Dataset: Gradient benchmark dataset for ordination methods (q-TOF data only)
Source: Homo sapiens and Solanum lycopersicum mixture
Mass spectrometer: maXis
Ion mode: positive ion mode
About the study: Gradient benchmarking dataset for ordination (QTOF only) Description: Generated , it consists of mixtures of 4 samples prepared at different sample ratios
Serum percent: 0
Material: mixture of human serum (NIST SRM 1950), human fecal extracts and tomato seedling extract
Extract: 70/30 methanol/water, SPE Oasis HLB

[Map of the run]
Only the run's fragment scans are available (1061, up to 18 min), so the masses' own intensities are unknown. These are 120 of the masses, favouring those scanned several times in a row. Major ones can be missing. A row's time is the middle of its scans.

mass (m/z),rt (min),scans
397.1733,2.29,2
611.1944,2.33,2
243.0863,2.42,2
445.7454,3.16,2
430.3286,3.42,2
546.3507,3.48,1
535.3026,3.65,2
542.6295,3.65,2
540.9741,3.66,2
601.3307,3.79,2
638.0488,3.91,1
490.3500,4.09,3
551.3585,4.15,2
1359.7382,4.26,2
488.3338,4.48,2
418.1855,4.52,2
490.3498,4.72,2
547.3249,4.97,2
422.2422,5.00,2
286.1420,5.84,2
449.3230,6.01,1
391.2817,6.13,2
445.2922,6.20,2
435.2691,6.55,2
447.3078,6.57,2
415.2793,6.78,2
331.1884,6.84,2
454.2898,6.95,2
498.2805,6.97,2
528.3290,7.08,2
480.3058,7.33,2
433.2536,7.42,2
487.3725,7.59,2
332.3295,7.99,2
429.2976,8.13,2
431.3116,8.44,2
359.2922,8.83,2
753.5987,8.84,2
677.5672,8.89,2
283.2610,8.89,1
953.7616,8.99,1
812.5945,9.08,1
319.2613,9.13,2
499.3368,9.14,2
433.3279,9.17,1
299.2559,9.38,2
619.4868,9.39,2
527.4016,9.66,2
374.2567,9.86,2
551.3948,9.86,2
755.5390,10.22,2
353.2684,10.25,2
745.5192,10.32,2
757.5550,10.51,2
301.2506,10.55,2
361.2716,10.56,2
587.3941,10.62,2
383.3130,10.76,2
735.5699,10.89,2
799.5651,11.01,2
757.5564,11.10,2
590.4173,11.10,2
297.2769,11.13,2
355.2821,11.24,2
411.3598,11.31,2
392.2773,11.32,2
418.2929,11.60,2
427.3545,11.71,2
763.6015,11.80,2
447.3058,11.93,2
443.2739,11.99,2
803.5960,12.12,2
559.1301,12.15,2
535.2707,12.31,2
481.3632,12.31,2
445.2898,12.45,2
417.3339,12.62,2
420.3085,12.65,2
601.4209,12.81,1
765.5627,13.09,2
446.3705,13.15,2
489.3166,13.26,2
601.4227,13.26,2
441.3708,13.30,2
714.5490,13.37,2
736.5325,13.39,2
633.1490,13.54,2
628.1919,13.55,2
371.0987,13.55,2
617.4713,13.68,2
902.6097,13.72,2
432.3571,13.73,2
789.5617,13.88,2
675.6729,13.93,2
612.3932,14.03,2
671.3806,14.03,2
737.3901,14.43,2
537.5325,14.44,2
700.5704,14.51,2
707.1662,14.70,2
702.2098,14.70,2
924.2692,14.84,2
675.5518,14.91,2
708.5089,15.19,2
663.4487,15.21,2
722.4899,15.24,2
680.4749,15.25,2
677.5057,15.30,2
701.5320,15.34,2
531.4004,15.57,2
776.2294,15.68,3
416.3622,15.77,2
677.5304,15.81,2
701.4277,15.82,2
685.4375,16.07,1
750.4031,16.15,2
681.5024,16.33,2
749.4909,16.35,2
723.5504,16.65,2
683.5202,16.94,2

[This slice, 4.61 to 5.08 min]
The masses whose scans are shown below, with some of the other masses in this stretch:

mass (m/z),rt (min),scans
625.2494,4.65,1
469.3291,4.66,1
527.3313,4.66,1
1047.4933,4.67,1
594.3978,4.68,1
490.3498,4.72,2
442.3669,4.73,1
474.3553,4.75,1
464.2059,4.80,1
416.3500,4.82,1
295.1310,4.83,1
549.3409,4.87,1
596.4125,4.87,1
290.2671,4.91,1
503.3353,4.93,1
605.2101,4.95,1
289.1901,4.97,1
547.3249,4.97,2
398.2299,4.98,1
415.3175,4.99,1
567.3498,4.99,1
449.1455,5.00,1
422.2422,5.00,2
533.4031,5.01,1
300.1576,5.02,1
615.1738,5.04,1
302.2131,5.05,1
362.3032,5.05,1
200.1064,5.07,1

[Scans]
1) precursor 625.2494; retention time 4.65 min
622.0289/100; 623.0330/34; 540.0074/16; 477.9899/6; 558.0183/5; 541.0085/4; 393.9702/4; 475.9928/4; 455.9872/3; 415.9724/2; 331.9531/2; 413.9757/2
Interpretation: Best ion formula, uncertain: C36H37N2O8+. Some main peaks are unassigned, so the spectrum may be mixed.

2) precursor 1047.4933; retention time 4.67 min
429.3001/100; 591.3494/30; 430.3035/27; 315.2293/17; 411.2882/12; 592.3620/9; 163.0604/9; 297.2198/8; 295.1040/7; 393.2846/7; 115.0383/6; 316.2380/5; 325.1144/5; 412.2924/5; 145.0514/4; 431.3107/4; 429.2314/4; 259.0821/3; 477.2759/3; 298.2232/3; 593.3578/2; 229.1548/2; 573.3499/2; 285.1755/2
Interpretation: C50H79O23+; most likely C50H78O23 as [M+H]+. No structure assigned. Class: Steroids and steroid derivatives.
Annotated peaks:
- 115.0383: C5H7O3+
- 297.2198: C21H29O+
- 315.2293: C21H31O2+
- 393.2846: C20H41O7+
- 411.2882: C27H39O3+
- 429.3001: C27H41O4+
- 591.3494: C33H51O9+

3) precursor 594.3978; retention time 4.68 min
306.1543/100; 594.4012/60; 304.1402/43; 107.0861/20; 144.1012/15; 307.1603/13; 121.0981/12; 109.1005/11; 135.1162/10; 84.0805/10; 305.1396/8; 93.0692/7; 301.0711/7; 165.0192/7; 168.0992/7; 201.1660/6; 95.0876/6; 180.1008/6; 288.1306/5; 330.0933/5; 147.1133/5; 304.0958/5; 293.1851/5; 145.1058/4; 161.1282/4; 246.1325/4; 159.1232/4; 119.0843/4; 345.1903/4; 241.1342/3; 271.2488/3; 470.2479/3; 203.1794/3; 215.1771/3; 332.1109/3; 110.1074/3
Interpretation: Fragments with one fitting formula: 144.1012 C7H14NO2+, 135.1162 C10H15+, 109.1005 C8H13+, 93.0692 C7H9+, 84.0805 C5H10N+. No confident formula. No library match.

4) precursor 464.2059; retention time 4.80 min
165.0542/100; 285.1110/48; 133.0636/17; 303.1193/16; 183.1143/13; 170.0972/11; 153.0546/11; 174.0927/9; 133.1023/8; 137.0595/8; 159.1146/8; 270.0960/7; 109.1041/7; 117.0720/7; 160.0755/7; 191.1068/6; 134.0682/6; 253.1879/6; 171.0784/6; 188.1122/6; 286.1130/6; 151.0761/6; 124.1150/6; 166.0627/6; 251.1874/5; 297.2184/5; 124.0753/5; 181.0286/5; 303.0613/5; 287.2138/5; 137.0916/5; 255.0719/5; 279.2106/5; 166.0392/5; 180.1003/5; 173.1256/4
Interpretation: Fragments with one fitting formula: 153.0546 C8H9O3+, 137.0595 C8H9O2+. No confident formula. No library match.

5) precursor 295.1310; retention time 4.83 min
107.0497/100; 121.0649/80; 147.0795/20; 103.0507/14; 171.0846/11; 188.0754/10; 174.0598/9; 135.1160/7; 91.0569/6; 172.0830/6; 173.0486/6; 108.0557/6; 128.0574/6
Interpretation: Best ion formula, uncertain: C19H19O3+. Another ion of the same compound would help confirm this.

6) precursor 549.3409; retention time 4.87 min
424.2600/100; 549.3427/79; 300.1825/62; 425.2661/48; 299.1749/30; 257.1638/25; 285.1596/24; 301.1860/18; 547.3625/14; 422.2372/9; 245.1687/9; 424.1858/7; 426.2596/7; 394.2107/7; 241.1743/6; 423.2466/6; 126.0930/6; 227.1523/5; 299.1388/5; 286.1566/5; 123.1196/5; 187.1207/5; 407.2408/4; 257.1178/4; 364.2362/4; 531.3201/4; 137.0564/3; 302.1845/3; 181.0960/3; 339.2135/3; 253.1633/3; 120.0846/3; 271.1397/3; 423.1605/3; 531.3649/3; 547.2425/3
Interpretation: Best ion formula, uncertain: C32H45N4O4+.
Annotated peaks:
- 227.1523: C15H19N2+
- 257.1638: C16H21N2O+
- 285.1596: C17H21N2O2+
- 286.1566: C21H20N+
- 299.1388: C17H19N2O3+
- 299.1749: C18H23N2O2+
- 300.1825: C18H24N2O2+•
- 394.2107: C23H28N3O3+
- 424.2600: C30H34NO+
- 549.3427: precursor

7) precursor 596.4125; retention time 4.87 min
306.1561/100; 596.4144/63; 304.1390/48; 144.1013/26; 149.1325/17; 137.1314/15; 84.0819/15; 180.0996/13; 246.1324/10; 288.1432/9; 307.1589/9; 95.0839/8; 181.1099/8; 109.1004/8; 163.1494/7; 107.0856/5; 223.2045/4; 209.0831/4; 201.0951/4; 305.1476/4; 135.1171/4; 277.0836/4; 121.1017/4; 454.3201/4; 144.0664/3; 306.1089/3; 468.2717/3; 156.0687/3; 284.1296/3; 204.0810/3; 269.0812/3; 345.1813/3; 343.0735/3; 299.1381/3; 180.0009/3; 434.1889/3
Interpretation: Fragments with one fitting formula: 149.1325 C11H17+, 144.1013 C7H14NO2+, 137.1314 C10H17+, 109.1004 C8H13+, 107.0856 C8H11+. No confident formula. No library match.

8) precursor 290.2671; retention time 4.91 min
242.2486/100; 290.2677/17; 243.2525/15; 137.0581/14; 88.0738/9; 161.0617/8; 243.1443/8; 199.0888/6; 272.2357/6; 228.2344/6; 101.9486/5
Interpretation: The ion is C16H36NO3+. This scan alone may not settle the call.

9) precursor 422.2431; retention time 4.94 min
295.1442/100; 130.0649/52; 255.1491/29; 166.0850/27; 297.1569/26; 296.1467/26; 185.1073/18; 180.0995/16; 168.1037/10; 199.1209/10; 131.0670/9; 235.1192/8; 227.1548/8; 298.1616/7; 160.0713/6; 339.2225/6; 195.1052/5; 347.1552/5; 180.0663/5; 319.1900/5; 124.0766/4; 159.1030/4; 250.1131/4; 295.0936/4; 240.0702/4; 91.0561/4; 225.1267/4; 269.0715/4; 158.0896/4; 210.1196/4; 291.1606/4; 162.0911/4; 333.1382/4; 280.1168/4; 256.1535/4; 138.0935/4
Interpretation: C25H32N3O3+; most likely C25H31N3O3 as [M+H]+. No structure assigned. This scan alone may not settle the call.
Annotated peaks:
- 130.0649: C9H8N+
- 160.0713: C5H10N3O3+
- 166.0850: C9H12NO2+
- 185.1073: C12H13N2+
- 225.1267: C16H17O+
- 255.1491: C16H19N2O+
- 295.1442: C18H19N2O2+

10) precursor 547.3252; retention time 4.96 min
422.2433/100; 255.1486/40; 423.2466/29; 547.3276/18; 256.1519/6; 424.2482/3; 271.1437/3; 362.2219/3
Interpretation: C32H43N4O4+; most likely C32H42N4O4 as [M+H]+. No structure assigned. Class: Tetrapyrroles and derivatives.
Annotated peaks:
- 255.1486: C16H19N2O+
- 547.3276: precursor

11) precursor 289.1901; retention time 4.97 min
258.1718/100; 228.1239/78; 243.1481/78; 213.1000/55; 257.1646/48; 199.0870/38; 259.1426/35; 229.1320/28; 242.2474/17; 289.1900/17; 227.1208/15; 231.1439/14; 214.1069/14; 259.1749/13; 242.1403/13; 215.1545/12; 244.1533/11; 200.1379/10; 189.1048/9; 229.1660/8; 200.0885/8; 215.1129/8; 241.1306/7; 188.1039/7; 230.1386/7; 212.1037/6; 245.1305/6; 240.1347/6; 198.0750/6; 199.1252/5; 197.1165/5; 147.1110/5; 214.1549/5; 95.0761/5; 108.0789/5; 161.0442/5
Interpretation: Neutral losses: CH4O to 257.1646, C2H6O to 243.1481. Candidate ion formulas, none certain: C17H25N2O2+ 0.32. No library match.

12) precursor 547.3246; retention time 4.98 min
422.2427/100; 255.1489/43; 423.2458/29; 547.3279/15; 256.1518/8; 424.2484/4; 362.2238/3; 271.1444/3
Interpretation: C32H43N4O4+; most likely C32H42N4O4 as [M+H]+. No structure assigned. Class: Tetrapyrroles and derivatives.
Annotated peaks:
- 255.1489: C16H19N2O+
- 422.2427: C25H32N3O3+
- 547.3279: precursor

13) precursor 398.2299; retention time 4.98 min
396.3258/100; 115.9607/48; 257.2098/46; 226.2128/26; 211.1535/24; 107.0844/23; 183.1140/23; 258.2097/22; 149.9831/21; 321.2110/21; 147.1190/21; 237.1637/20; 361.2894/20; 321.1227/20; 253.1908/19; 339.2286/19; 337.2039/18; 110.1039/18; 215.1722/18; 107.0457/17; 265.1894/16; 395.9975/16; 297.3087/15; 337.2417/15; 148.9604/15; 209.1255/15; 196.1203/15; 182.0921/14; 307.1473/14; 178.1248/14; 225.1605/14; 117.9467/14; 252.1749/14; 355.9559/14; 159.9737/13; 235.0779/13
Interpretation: Best ion formula, uncertain: C24H32NO4+.

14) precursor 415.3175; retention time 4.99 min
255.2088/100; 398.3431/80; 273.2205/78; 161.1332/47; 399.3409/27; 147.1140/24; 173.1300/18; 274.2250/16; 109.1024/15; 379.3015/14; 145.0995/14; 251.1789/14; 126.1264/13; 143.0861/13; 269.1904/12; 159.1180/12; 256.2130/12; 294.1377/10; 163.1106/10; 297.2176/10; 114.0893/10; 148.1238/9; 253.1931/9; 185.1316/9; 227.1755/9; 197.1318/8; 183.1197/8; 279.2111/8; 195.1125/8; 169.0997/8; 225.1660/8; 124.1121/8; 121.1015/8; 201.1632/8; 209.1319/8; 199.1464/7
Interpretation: The ion is C27H43O3+. This scan alone may not settle the call.

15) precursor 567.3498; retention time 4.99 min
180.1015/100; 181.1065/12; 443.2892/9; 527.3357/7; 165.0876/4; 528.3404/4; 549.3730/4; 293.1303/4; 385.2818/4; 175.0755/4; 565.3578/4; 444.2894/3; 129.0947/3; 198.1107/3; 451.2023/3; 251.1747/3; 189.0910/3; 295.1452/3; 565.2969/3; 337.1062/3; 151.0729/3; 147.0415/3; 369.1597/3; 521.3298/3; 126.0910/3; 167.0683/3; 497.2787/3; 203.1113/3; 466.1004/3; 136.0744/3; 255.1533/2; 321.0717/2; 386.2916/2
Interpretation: Best ion formula, uncertain: C32H47N4O5+.
Structure candidates for C32H46N4O5 [M+H]+, most likely first:
- COC(=O)C(Cc1ccccc1)NC(=O)C(CC(C)C)NC(=O)C(Cc1ccccc1)NC(=O)CCCCCCN, p=0.10
- not listed, p=0.90
Annotated peaks:
- 180.1015: C10H14NO2+
- 443.2892: C26H39N2O4+
- 528.3404: C30H46N3O5+

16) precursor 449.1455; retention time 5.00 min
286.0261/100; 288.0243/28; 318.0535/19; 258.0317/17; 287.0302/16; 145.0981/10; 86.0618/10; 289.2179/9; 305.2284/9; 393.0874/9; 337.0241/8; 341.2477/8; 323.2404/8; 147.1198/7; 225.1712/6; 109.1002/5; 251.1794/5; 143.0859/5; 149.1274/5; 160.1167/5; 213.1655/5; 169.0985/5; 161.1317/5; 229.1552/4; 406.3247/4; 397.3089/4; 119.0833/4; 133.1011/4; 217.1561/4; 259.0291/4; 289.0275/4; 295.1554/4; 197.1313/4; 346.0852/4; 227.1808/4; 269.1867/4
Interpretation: Best ion formula, uncertain: C22H26ClN2O6+.
Structure candidates for C22H25ClN2O6 [M+H]+, most likely first:
- CCOC(=O)c1c(COCCNC(C)=O)nc(C)c(C(=O)OC)c1-c1ccccc1Cl (in silico), p=0.12
- COC(=O)c1c(C)nc(CO)c(C(=O)NC(CC(C)C)C(=O)O)c1-c1ccccc1Cl (in silico), p=0.05
- not listed, p=0.83
Annotated peaks:
- 109.1002: C8H13+
- 133.1011: C10H13+
- 149.1274: C6H17N2O2+
- 161.1317: C12H17+
- 197.1313: C15H17+
- 251.1794: C19H23+
- 258.0317: C14H9ClNO2+
- 286.0261: C15H9ClNO3+
- 288.0243: C11H11ClNO6+
- 318.0535: C19H11ClN2O+•

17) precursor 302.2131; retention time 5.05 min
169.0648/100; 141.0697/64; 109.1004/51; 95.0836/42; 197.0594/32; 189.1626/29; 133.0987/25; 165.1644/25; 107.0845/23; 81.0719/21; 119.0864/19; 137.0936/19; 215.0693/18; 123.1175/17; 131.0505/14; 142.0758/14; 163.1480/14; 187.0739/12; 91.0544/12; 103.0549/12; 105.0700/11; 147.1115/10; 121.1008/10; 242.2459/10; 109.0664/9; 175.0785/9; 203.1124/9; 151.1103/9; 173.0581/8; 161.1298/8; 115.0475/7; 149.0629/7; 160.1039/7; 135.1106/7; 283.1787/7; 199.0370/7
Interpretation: Fragments with one fitting formula: 163.1480 C12H19+, 147.1115 C6H15N2O2+, 141.0697 C11H9+, 109.1004 C8H13+, 105.0700 C8H9+, 91.0544 C7H7+. No confident formula. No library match.

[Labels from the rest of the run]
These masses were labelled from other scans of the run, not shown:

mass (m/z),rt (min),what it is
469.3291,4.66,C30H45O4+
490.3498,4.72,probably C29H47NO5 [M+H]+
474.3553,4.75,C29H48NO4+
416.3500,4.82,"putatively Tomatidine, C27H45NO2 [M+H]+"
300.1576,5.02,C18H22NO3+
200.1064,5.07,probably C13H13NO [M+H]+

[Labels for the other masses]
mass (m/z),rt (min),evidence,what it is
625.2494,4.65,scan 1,tentatively C36H37N2O8+ (the spectrum may be mixed)
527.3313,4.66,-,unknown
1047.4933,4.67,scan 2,probably C50H78O23 [M+H]+
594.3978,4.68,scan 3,unknown
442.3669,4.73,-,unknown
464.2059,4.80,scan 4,unknown
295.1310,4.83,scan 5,tentatively C19H19O3+
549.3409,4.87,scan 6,tentatively C32H45N4O4+
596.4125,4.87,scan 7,unknown
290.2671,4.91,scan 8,probably C16H36NO3+
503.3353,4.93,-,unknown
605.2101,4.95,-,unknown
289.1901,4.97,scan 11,unknown
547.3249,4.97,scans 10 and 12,probably C32H42N4O4 [M+H]+
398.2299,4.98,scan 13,tentatively C24H32NO4+
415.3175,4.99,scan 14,probably C27H43O3+
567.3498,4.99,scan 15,tentatively C32H47N4O5+
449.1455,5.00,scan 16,tentatively C22H26ClN2O6+
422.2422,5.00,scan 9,probably C25H31N3O3 [M+H]+
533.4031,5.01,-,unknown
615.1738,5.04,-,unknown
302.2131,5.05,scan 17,unknown
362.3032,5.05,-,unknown